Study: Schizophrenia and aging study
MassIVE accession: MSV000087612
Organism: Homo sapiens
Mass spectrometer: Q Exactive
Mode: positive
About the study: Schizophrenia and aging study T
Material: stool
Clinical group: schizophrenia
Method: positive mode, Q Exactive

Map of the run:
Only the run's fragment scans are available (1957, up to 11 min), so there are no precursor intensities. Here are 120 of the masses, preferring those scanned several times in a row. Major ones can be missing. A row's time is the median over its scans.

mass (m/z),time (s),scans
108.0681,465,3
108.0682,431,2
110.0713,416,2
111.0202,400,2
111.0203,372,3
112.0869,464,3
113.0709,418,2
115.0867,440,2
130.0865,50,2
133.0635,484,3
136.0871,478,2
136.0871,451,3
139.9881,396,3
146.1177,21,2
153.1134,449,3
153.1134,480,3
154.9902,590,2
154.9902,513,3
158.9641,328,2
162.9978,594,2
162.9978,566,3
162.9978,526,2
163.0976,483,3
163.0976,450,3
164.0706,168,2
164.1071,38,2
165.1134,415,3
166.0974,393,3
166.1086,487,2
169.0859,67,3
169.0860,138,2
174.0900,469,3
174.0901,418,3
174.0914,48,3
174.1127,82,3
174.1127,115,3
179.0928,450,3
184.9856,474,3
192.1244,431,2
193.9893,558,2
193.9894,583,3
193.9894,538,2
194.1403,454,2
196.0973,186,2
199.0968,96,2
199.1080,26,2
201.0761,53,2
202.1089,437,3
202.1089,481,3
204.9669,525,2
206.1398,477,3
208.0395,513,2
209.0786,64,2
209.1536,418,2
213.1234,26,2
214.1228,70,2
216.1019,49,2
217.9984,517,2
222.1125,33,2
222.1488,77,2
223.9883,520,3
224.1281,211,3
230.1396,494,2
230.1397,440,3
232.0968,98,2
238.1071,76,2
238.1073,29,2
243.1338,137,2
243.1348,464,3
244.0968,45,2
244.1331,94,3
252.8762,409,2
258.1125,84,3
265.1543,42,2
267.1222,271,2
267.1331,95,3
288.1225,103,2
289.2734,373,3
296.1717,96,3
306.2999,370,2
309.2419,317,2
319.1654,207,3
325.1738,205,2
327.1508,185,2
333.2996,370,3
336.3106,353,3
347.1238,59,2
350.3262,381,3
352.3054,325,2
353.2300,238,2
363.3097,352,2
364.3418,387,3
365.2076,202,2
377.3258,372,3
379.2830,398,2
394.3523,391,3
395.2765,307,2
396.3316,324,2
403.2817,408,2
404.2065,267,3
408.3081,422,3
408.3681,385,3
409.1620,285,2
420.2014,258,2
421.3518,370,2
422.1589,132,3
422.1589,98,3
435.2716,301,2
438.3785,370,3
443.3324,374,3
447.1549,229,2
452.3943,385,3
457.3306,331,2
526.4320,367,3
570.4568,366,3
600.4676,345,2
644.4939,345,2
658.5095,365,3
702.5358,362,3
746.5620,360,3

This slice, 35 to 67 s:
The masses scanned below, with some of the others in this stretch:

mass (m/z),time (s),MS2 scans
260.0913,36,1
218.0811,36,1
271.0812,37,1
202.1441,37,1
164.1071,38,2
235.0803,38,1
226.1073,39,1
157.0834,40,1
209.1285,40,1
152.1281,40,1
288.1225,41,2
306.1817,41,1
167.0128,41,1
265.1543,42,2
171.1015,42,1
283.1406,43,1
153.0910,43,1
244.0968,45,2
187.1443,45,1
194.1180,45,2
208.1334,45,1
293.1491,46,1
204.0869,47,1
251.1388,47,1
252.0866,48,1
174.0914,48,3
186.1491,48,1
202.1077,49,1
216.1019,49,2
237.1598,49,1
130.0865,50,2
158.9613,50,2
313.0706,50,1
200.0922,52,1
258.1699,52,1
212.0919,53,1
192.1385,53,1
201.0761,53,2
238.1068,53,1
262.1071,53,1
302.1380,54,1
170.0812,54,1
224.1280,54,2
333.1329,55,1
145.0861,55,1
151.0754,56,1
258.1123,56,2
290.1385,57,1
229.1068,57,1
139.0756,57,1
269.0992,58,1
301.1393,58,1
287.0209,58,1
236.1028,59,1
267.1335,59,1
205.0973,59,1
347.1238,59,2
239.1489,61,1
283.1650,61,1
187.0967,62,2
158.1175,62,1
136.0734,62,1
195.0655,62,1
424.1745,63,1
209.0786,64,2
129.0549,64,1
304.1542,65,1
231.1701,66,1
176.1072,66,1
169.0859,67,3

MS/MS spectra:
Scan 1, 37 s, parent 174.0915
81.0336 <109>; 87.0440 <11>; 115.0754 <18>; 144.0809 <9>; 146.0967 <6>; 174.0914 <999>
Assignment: The ion is C11H12NO+.
Annotated peaks: m/z 81.0336 C5H5O+ loss of C6H7N | m/z 144.0809 C10H10N+ loss of CH2O | m/z 146.0967 C10H12N+ loss of CO | m/z 174.0914 C11H12NO+ (precursor)

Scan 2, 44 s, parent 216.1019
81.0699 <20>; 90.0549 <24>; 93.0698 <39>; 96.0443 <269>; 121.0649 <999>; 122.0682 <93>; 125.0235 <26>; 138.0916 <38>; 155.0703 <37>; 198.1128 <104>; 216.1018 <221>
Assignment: Ion formula probably C13H14NO2+.
Annotated peaks: m/z 96.0443 C5H6NO+ | m/z 121.0649 C8H9O+ loss of C5H5NO | m/z 216.1018 C13H14NO2+ (precursor)

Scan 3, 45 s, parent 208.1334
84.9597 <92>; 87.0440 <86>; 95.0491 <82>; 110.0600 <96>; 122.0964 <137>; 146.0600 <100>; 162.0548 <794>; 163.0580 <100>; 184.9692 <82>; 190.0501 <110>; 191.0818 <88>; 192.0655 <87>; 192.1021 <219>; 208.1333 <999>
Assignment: Ion formula probably C12H18NO2+.

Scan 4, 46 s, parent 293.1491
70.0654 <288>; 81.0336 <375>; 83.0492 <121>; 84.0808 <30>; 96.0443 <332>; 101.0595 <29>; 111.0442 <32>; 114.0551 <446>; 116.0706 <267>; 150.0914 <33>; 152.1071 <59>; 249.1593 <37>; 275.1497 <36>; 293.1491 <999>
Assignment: The ion is C15H21N2O4+. Another ion of the same compound would help confirm this.
Annotated peaks: m/z 70.0654 C4H8N+ | m/z 81.0336 C5H5O+ | m/z 83.0492 C5H7O+ | m/z 84.0808 C5H10N+ | m/z 96.0443 C5H6NO+ | m/z 101.0595 C5H9O2+ | m/z 111.0442 C6H7O2+ | m/z 114.0551 C5H8NO2+ | m/z 116.0706 C5H10NO2+ | m/z 150.0914 C9H12NO+ | m/z 152.1071 C9H14NO+ | m/z 249.1593 C14H21N2O2+ loss of CO2 | m/z 293.1491 C15H21N2O4+ (precursor)

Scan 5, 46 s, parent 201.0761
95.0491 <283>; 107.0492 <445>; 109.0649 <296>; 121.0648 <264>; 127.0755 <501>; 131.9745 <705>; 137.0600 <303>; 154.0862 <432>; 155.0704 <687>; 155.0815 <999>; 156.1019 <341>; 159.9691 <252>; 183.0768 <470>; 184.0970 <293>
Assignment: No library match. No confident formula. Mass differences fit CH2O2 to 155.0704, CH2O2 + H2O to 137.0600, C2H2O3 to 127.0755. Small ions: 155.0815 C7H11N2O2+, 155.0704 C8H11O3+, 137.0600 C8H9O2+, 127.0755 C7H11O2+, 121.0648 C8H9O+, 109.0649 C7H9O+, 107.0492 C7H7O+, 95.0491 C6H7O+.

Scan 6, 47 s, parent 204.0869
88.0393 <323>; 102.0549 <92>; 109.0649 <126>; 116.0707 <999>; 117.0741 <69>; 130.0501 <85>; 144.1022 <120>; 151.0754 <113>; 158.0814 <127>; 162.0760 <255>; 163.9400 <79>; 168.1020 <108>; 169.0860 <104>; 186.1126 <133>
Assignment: Likely formula C8H13NO5 ([M+H]+, ion C8H14NO5+). Likely class: Carboxylic acids and derivatives.
Annotated peaks: m/z 88.0393 C3H6NO2+ | m/z 102.0549 C4H8NO2+ | m/z 109.0649 C7H9O+ loss of CH5NO4 | m/z 116.0707 C5H10NO2+ loss of C3H4O3 | m/z 130.0501 C5H8NO3+ loss of C3H6O2 | m/z 158.0814 C7H12NO3+ loss of CH2O2 | m/z 162.0760 C6H12NO4+ loss of C2H2O

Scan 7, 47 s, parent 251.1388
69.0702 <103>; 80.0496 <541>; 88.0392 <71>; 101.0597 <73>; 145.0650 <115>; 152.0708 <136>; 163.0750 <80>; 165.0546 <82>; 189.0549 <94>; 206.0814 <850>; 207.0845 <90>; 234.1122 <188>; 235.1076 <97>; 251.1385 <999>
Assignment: The ion is C13H19N2O3+.
Annotated peaks: m/z 69.0702 C5H9+ | m/z 80.0496 C5H6N+ | m/z 88.0392 C3H6NO2+ | m/z 101.0597 C5H9O2+ | m/z 145.0650 C10H9O+ | m/z 152.0708 C8H10NO2+ loss of C5H9NO | m/z 163.0750 C10H11O2+ loss of C3H8N2O | m/z 165.0546 C9H9O3+ loss of C4H10N2 | m/z 206.0814 C11H12NO3+ loss of C2H7N | m/z 234.1122 C13H16NO3+ loss of NH3 | m/z 235.1076 C12H15N2O3+ loss of CH4 | m/z 251.1385 C13H19N2O3+ (precursor)

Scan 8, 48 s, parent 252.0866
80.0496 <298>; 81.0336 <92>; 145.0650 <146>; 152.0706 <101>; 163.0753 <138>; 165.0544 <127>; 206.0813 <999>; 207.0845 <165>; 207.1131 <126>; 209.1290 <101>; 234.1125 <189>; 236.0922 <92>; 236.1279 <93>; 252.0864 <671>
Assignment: The ion is C12H14NO5+.
Annotated peaks: m/z 80.0496 C5H6N+ | m/z 81.0336 C5H5O+ | m/z 145.0650 C10H9O+ | m/z 152.0706 C8H10NO2+ | m/z 163.0753 C10H11O2+ loss of C2H3NO3 | m/z 165.0544 C9H9O3+ loss of C3H5NO2 | m/z 206.0813 C11H12NO3+ loss of CH2O2 | m/z 252.0864 C12H14NO5+ (precursor)

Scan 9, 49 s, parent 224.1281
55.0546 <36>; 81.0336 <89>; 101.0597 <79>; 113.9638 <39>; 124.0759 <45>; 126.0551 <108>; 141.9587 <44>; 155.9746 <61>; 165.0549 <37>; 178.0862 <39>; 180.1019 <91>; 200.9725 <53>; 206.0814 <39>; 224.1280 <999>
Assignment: The ion is C12H18NO3+.
Annotated peaks: m/z 55.0546 C4H7+ | m/z 81.0336 C5H5O+ | m/z 101.0597 C5H9O2+ | m/z 124.0759 C7H10NO+ | m/z 126.0551 C6H8NO2+ loss of C6H10O | m/z 165.0549 C9H9O3+ loss of C3H9N | m/z 178.0862 C10H12NO2+ loss of C2H6O | m/z 180.1019 C10H14NO2+ loss of C2H4O | m/z 224.1280 C12H18NO3+ (precursor)

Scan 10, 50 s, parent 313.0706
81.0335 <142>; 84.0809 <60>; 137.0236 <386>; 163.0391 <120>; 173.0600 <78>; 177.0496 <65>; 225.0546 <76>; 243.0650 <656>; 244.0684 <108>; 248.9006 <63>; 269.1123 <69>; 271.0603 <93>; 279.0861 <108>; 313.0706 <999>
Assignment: The ion is C17H13O6+.
Annotated peaks: m/z 81.0335 C5H5O+ | m/z 137.0236 C7H5O3+ | m/z 163.0391 C9H7O3+ | m/z 173.0600 C11H9O2+ | m/z 225.0546 C14H9O3+ loss of C3H4O3 | m/z 243.0650 C14H11O4+ loss of C3H2O2 | m/z 271.0603 C15H11O5+ loss of C2H2O | m/z 313.0706 C17H13O6+ (precursor)
Candidates for C17H12O6 [M+H]+, with the chance of each: 7,7'-dihydroxy-4,4'-spirobi[3H-chromene]-2,2'-dione, O=C1CC2(CC(=O)Oc3cc(O)ccc32)c2ccc(O)cc2O1 (0.23) | other (0.77)

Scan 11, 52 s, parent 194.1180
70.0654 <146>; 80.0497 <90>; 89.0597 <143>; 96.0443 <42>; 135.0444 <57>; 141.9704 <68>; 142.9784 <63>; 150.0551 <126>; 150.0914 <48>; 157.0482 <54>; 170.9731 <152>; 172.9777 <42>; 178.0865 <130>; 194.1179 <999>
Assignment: Ion formula probably C11H16NO2+. This scan alone may not settle the call.
Annotated peaks: m/z 70.0654 C4H8N+ | m/z 80.0497 C5H6N+ | m/z 96.0443 C5H6NO+ loss of C6H10O | m/z 135.0444 C8H7O2+ loss of C3H9N | m/z 150.0551 C8H8NO2+ loss of C3H8 | m/z 150.0914 C9H12NO+ loss of C2H4O | m/z 178.0865 C10H12NO2+ loss of CH4 | m/z 194.1179 C11H16NO2+ (precursor)
Candidates for C11H15NO2 [M+H]+, with the chance of each: N,N-Dimethyl-phenylalanine, CN(C)C(Cc1ccccc1)C(=O)O (0.15) | other (0.85)

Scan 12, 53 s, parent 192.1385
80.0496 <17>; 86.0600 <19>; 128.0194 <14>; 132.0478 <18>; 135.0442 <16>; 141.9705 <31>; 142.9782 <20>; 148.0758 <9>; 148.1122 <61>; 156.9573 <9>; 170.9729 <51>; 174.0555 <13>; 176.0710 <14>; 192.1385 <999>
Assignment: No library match. No confident formula. Small ions: 148.1122 C10H14N+, 86.0600 C4H8NO+, 80.0496 C5H6N+.

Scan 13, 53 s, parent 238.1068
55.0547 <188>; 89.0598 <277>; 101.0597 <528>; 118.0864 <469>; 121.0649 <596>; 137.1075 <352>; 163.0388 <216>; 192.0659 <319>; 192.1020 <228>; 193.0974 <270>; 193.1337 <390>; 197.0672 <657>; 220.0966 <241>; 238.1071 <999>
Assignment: Likely formula C12H15NO4 ([M+H]+, ion C12H16NO4+).
Annotated peaks: m/z 55.0547 C4H7+ | m/z 89.0598 C4H9O2+ | m/z 101.0597 C5H9O2+ | m/z 118.0864 C5H12NO2+ | m/z 121.0649 C8H9O+ | m/z 163.0388 C9H7O3+ loss of C3H9NO | m/z 192.0659 C10H10NO3+ loss of C2H6O | m/z 192.1020 C11H14NO2+ loss of CH2O2 | m/z 220.0966 C12H14NO3+ loss of H2O | m/z 238.1071 C12H16NO4+ (precursor)

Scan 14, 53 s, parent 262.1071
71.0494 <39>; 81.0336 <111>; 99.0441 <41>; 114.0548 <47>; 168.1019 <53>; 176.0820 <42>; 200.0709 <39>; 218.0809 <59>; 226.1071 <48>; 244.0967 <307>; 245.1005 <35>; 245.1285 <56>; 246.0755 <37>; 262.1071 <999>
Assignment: Likely formula C14H15NO4 ([M+H]+, ion C14H16NO4+).
Annotated peaks: m/z 71.0494 C4H7O+ | m/z 81.0336 C5H5O+ | m/z 99.0441 C5H7O2+ | m/z 114.0548 C5H8NO2+ | m/z 200.0709 C12H10NO2+ loss of C2H6O2 | m/z 218.0809 C12H12NO3+ loss of C2H4O | m/z 244.0967 C14H14NO3+ loss of H2O | m/z 246.0755 C13H12NO4+ loss of CH4 | m/z 262.1071 C14H16NO4+ (precursor)

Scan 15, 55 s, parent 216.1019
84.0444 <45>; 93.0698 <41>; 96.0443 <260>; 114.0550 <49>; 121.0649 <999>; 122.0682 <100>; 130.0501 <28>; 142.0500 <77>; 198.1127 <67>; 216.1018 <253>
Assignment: Likely formula C13H13NO2 ([M+H]+, ion C13H14NO2+).
Annotated peaks: m/z 84.0444 C4H6NO+ | m/z 93.0698 C7H9+ | m/z 96.0443 C5H6NO+ | m/z 114.0550 C5H8NO2+ | m/z 121.0649 C8H9O+ loss of C5H5NO | m/z 216.1018 C13H14NO2+ (precursor)

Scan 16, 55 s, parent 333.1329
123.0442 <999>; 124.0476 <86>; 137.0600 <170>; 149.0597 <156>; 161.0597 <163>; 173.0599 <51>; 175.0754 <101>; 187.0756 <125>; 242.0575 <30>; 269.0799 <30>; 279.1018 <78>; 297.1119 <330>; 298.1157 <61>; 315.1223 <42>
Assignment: The ion is C18H21O6+.
Annotated peaks: m/z 123.0442 C7H7O2+ | m/z 137.0600 C8H9O2+ | m/z 149.0597 C9H9O2+ | m/z 161.0597 C10H9O2+ | m/z 173.0599 C11H9O2+ | m/z 175.0754 C11H11O2+ | m/z 187.0756 C12H11O2+ | m/z 279.1018 C18H15O3+ loss of 3 H2O | m/z 297.1119 C18H17O4+ loss of 2 H2O | m/z 315.1223 C18H19O5+ loss of H2O

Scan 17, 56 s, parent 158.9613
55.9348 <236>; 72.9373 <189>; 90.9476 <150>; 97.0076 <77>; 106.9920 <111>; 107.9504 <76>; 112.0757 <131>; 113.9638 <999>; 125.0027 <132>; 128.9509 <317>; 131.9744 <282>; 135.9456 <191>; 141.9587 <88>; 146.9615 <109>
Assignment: Likely salt cluster ion.

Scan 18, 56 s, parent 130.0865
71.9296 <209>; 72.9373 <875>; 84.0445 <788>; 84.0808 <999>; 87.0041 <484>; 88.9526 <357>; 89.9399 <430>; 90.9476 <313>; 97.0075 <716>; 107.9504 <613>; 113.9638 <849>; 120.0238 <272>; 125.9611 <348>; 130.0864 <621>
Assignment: Likely formula C6H11NO2 ([M+H]+, ion C6H12NO2+). Much of the strong signal is not assigned to this ion.

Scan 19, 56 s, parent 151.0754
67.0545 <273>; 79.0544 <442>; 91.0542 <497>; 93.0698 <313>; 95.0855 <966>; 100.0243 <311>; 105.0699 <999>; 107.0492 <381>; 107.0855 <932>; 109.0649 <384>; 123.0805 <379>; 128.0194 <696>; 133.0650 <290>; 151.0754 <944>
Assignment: The ion is C9H11O2+.
Annotated peaks: m/z 67.0545 C5H7+ loss of C4H4O2 | m/z 79.0544 C6H7+ loss of C3H4O2 | m/z 91.0542 C7H7+ loss of C2H4O2 | m/z 93.0698 C7H9+ loss of C2H2O2 | m/z 95.0855 C7H11+ loss of C2O2 | m/z 105.0699 C8H9+ loss of CH2O2 | m/z 107.0492 C7H7O+ loss of C2H4O | m/z 107.0855 C8H11+ loss of CO2 | m/z 109.0649 C7H9O+ loss of C2H2O | m/z 123.0805 C8H11O+ loss of CO | m/z 133.0650 C9H9O+ loss of H2O | m/z 151.0754 C9H11O2+ (precursor)

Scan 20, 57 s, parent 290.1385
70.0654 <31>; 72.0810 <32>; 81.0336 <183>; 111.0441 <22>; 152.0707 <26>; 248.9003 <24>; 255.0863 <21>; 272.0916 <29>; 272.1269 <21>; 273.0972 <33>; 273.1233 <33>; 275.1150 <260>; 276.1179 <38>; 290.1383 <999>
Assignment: The ion is C16H20NO4+.
Annotated peaks: m/z 70.0654 C4H8N+ | m/z 72.0810 C4H10N+ | m/z 81.0336 C5H5O+ | m/z 111.0441 C6H7O2+ | m/z 152.0707 C8H10NO2+ | m/z 275.1150 C15H17NO4+• | m/z 290.1383 C16H20NO4+ (precursor)

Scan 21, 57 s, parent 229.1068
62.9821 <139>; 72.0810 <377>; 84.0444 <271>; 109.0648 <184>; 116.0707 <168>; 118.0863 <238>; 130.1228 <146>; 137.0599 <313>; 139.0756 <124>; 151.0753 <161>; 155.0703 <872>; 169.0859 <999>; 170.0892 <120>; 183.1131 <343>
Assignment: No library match. No confident formula. Mass differences fit C2H4O2 to 169.0859. Small ions: 155.0703 C8H11O3+, 139.0756 C8H11O2+, 137.0599 C8H9O2+, 118.0863 C5H12NO2+, 109.0648 C7H9O+, 84.0444 C4H6NO+, 72.0810 C4H10N+. Commonly read as 84.0444 (glutamate or glutamine fragment), though other structures fit.

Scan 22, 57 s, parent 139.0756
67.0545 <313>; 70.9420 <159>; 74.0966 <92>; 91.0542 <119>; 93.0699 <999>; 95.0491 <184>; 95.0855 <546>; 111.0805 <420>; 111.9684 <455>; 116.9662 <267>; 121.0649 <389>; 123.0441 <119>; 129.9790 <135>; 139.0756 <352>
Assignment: The ion is C8H11O2+.
Annotated peaks: m/z 67.0545 C5H7+ loss of C3H4O2 | m/z 91.0542 C7H7+ loss of CH4O2 | m/z 93.0699 C7H9+ loss of CH2O2 | m/z 95.0491 C6H7O+ loss of C2H4O | m/z 95.0855 C7H11+ loss of CO2 | m/z 111.0805 C7H11O+ loss of CO | m/z 121.0649 C8H9O+ loss of H2O | m/z 123.0441 C7H7O2+ loss of CH4 | m/z 139.0756 C8H11O2+ (precursor)

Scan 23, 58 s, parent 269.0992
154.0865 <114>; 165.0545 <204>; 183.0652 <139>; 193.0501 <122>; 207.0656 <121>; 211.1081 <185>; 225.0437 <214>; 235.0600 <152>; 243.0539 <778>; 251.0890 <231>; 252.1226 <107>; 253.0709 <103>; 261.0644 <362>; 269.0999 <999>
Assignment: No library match. No confident formula. Mass differences fit H2O to 251.0890.

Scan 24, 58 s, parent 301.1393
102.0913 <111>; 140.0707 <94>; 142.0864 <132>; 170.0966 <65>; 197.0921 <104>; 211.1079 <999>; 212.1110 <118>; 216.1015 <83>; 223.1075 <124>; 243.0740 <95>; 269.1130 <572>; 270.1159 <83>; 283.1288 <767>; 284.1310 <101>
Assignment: Likely formula C13H20N2O6 ([M+H]+, ion C13H21N2O6+).
Annotated peaks: m/z 102.0913 C5H12NO+ | m/z 140.0707 C7H10NO2+ | m/z 142.0864 C7H12NO2+ | m/z 170.0966 C12H12N+ | m/z 197.0921 C9H13N2O3+ | m/z 211.1079 C10H15N2O3+ loss of C3H6O3 | m/z 223.1075 C11H15N2O3+ loss of C2H6O3 | m/z 269.1130 C12H17N2O5+ loss of CH4O | m/z 283.1288 C13H19N2O5+ loss of H2O

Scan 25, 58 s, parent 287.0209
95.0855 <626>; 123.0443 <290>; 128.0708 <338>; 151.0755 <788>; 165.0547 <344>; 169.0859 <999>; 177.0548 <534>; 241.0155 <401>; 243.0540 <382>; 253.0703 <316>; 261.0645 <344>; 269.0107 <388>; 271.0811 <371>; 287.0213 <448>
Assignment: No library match. No confident formula. Mass differences fit H2O to 269.0107, CH2O2 to 241.0155. Small ions: 123.0443 C7H7O2+.

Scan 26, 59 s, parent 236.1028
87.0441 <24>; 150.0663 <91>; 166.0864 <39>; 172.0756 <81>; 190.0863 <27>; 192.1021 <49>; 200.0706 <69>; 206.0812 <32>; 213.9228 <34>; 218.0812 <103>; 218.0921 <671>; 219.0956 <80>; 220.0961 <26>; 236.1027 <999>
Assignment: Likely formula C11H13N3O3 ([M+H]+, ion C11H14N3O3+). Likely class: Carboxylic acids and derivatives.
Annotated peaks: m/z 150.0663 C7H8N3O+ loss of C4H6O2 | m/z 166.0864 C9H12NO2+ loss of C2H2N2O | m/z 218.0921 C11H12N3O2+ loss of H2O | m/z 236.1027 C11H14N3O3+ (precursor)
Candidates for C11H13N3O3 [M+H]+, with the chance of each: 4-[(2-oxo-1,3-dihydrobenzimidazol-5-yl)amino]butanoic acid, O=C(O)CCCNc1ccc2[nH]c(=O)[nH]c2c1 (0.49) | other (0.51)

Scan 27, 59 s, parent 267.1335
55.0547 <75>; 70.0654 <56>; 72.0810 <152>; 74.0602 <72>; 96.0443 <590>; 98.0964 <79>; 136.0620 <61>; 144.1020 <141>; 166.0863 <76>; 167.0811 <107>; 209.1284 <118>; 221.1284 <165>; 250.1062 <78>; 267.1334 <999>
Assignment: Likely formula C13H18N2O4 ([M+H]+, ion C13H19N2O4+). Likely class: Carboxylic acids and derivatives.
Annotated peaks: m/z 55.0547 C4H7+ | m/z 70.0654 C4H8N+ | m/z 72.0810 C4H10N+ | m/z 74.0602 C3H8NO+ | m/z 96.0443 C5H6NO+ | m/z 98.0964 C6H12N+ | m/z 144.1020 C7H14NO2+ | m/z 166.0863 C9H12NO2+ | m/z 167.0811 C8H11N2O2+ | m/z 209.1284 C11H17N2O2+ loss of C2H2O2 | m/z 221.1284 C12H17N2O2+ loss of CH2O2 | m/z 267.1334 C13H19N2O4+ (precursor)

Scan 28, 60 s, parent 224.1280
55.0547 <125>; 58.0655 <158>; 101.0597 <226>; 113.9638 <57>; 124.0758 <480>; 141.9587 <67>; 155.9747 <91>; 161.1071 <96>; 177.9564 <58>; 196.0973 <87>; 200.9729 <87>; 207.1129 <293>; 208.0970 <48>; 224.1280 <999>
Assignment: The ion is C12H18NO3+.
Annotated peaks: m/z 55.0547 C4H7+ | m/z 58.0655 C3H8N+ | m/z 101.0597 C5H9O2+ | m/z 124.0758 C7H10NO+ | m/z 196.0973 C10H14NO3+ loss of C2H4 | m/z 208.0970 C11H14NO3+ loss of CH4 | m/z 224.1280 C12H18NO3+ (precursor)

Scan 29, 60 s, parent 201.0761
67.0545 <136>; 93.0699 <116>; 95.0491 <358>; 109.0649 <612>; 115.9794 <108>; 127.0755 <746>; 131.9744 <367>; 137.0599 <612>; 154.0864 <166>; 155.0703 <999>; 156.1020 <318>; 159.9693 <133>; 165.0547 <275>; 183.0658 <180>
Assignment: The ion is C9H13O5+.
Annotated peaks: m/z 67.0545 C5H7+ | m/z 93.0699 C7H9+ | m/z 95.0491 C6H7O+ | m/z 109.0649 C7H9O+ loss of C2H4O4 | m/z 127.0755 C7H11O2+ loss of C2H2O3 | m/z 137.0599 C8H9O2+ loss of CH2O2 + H2O | m/z 155.0703 C8H11O3+ loss of CH2O2 | m/z 165.0547 C9H9O3+ loss of 2 H2O | m/z 183.0658 C9H11O4+ loss of H2O

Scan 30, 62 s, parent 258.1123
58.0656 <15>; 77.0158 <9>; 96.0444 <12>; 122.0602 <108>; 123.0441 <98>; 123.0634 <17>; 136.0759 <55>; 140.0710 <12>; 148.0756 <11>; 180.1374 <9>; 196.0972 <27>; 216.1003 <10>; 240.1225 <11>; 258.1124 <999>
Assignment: Likely formula C15H15NO3 ([M+H]+, ion C15H16NO3+).
Annotated peaks: m/z 58.0656 C3H8N+ | m/z 96.0444 C5H6NO+ | m/z 122.0602 C7H8NO+ | m/z 123.0441 C7H7O2+ | m/z 136.0759 C8H10NO+ | m/z 140.0710 C7H10NO2+ | m/z 148.0756 C9H10NO+ | m/z 258.1124 C15H16NO3+ (precursor)
Candidates for C15H15NO3 [M+H]+, with the chance of each: 3-(6-methoxy-3-pyridinyl)-3,4-dihydro-2H-chromen-7-ol, COc1ccc(C2COc3cc(O)ccc3C2)cn1 (0.26) | other (0.74)

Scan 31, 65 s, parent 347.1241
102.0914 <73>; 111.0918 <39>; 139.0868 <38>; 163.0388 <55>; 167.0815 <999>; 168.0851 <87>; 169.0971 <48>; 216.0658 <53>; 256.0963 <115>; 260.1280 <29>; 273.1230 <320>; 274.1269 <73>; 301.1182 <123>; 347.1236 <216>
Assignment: Likely formula C17H18N2O6 ([M+H]+, ion C17H19N2O6+).
Annotated peaks: m/z 102.0914 C5H12NO+ | m/z 163.0388 C9H7O3+ | m/z 167.0815 C8H11N2O2+ | m/z 169.0971 C8H13N2O2+ | m/z 216.0658 C12H10NO3+ | m/z 256.0963 C15H14NO3+ loss of C2H5NO3 | m/z 273.1230 C15H17N2O3+ loss of C2H2O3 | m/z 301.1182 C16H17N2O4+ loss of CH2O2 | m/z 347.1236 C17H19N2O6+ (precursor)

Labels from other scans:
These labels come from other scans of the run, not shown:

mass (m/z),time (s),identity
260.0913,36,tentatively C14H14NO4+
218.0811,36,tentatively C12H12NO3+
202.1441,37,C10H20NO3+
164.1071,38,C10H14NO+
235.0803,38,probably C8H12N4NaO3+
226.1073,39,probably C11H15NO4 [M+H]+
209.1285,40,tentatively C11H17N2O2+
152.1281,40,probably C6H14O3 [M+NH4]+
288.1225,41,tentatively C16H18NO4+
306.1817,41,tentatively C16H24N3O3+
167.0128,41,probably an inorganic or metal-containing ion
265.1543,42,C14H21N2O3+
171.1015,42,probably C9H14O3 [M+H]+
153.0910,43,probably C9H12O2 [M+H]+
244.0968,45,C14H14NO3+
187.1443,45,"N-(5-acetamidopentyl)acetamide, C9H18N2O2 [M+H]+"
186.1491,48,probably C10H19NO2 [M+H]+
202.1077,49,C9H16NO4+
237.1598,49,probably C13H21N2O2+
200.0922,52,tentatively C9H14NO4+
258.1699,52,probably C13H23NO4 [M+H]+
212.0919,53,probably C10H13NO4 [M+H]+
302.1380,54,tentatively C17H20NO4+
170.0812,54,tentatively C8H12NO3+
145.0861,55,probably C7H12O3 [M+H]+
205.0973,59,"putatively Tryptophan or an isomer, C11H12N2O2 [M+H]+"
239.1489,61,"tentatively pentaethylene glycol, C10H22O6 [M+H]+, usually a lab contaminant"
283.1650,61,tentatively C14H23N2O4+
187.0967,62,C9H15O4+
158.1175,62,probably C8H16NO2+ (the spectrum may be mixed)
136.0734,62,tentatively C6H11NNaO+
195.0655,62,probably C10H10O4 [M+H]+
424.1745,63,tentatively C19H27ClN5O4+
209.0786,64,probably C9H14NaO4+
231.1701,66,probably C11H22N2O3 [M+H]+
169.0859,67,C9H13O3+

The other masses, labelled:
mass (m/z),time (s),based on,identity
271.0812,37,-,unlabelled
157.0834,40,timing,probably [M+Na]+ of the molecule that gives 152.1281 (C6H14O3)
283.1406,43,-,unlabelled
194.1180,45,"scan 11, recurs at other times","tentatively C11H16NO2+ (perhaps background, or a peak's tail)"
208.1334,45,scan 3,tentatively C12H18NO2+
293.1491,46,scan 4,probably C15H21N2O4+
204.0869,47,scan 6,probably C8H13NO5 [M+H]+
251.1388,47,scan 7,C13H19N2O3+
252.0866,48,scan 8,C12H14NO5+
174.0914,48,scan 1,C11H12NO+
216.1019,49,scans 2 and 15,probably C13H13NO2 [M+H]+
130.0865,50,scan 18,probably C6H11NO2 [M+H]+ (the spectrum may be mixed)
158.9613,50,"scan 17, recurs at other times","probably a salt cluster ion (perhaps background, or a peak's tail)"
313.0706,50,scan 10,C17H13O6+
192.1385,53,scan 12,unlabelled
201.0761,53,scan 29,C9H13O5+
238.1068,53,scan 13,probably C12H15NO4 [M+H]+
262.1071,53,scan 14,probably C14H15NO4 [M+H]+
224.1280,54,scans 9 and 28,C12H18NO3+
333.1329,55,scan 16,C18H21O6+
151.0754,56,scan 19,C9H11O2+
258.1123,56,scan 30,probably C15H15NO3 [M+H]+
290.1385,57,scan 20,C16H20NO4+
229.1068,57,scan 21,unlabelled
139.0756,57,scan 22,C8H11O2+
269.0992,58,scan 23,unlabelled
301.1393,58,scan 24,probably C13H20N2O6 [M+H]+
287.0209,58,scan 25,unlabelled
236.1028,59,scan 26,probably C11H13N3O3 [M+H]+
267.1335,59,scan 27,probably C13H18N2O4 [M+H]+
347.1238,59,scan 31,probably C17H18N2O6 [M+H]+
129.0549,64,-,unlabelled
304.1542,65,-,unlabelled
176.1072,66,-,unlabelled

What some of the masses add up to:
- At 40 s, 2 masses probably come from one molecule, C6H14O3: 152.1281 [M+NH4]+ and 157.0834 [M+Na]+.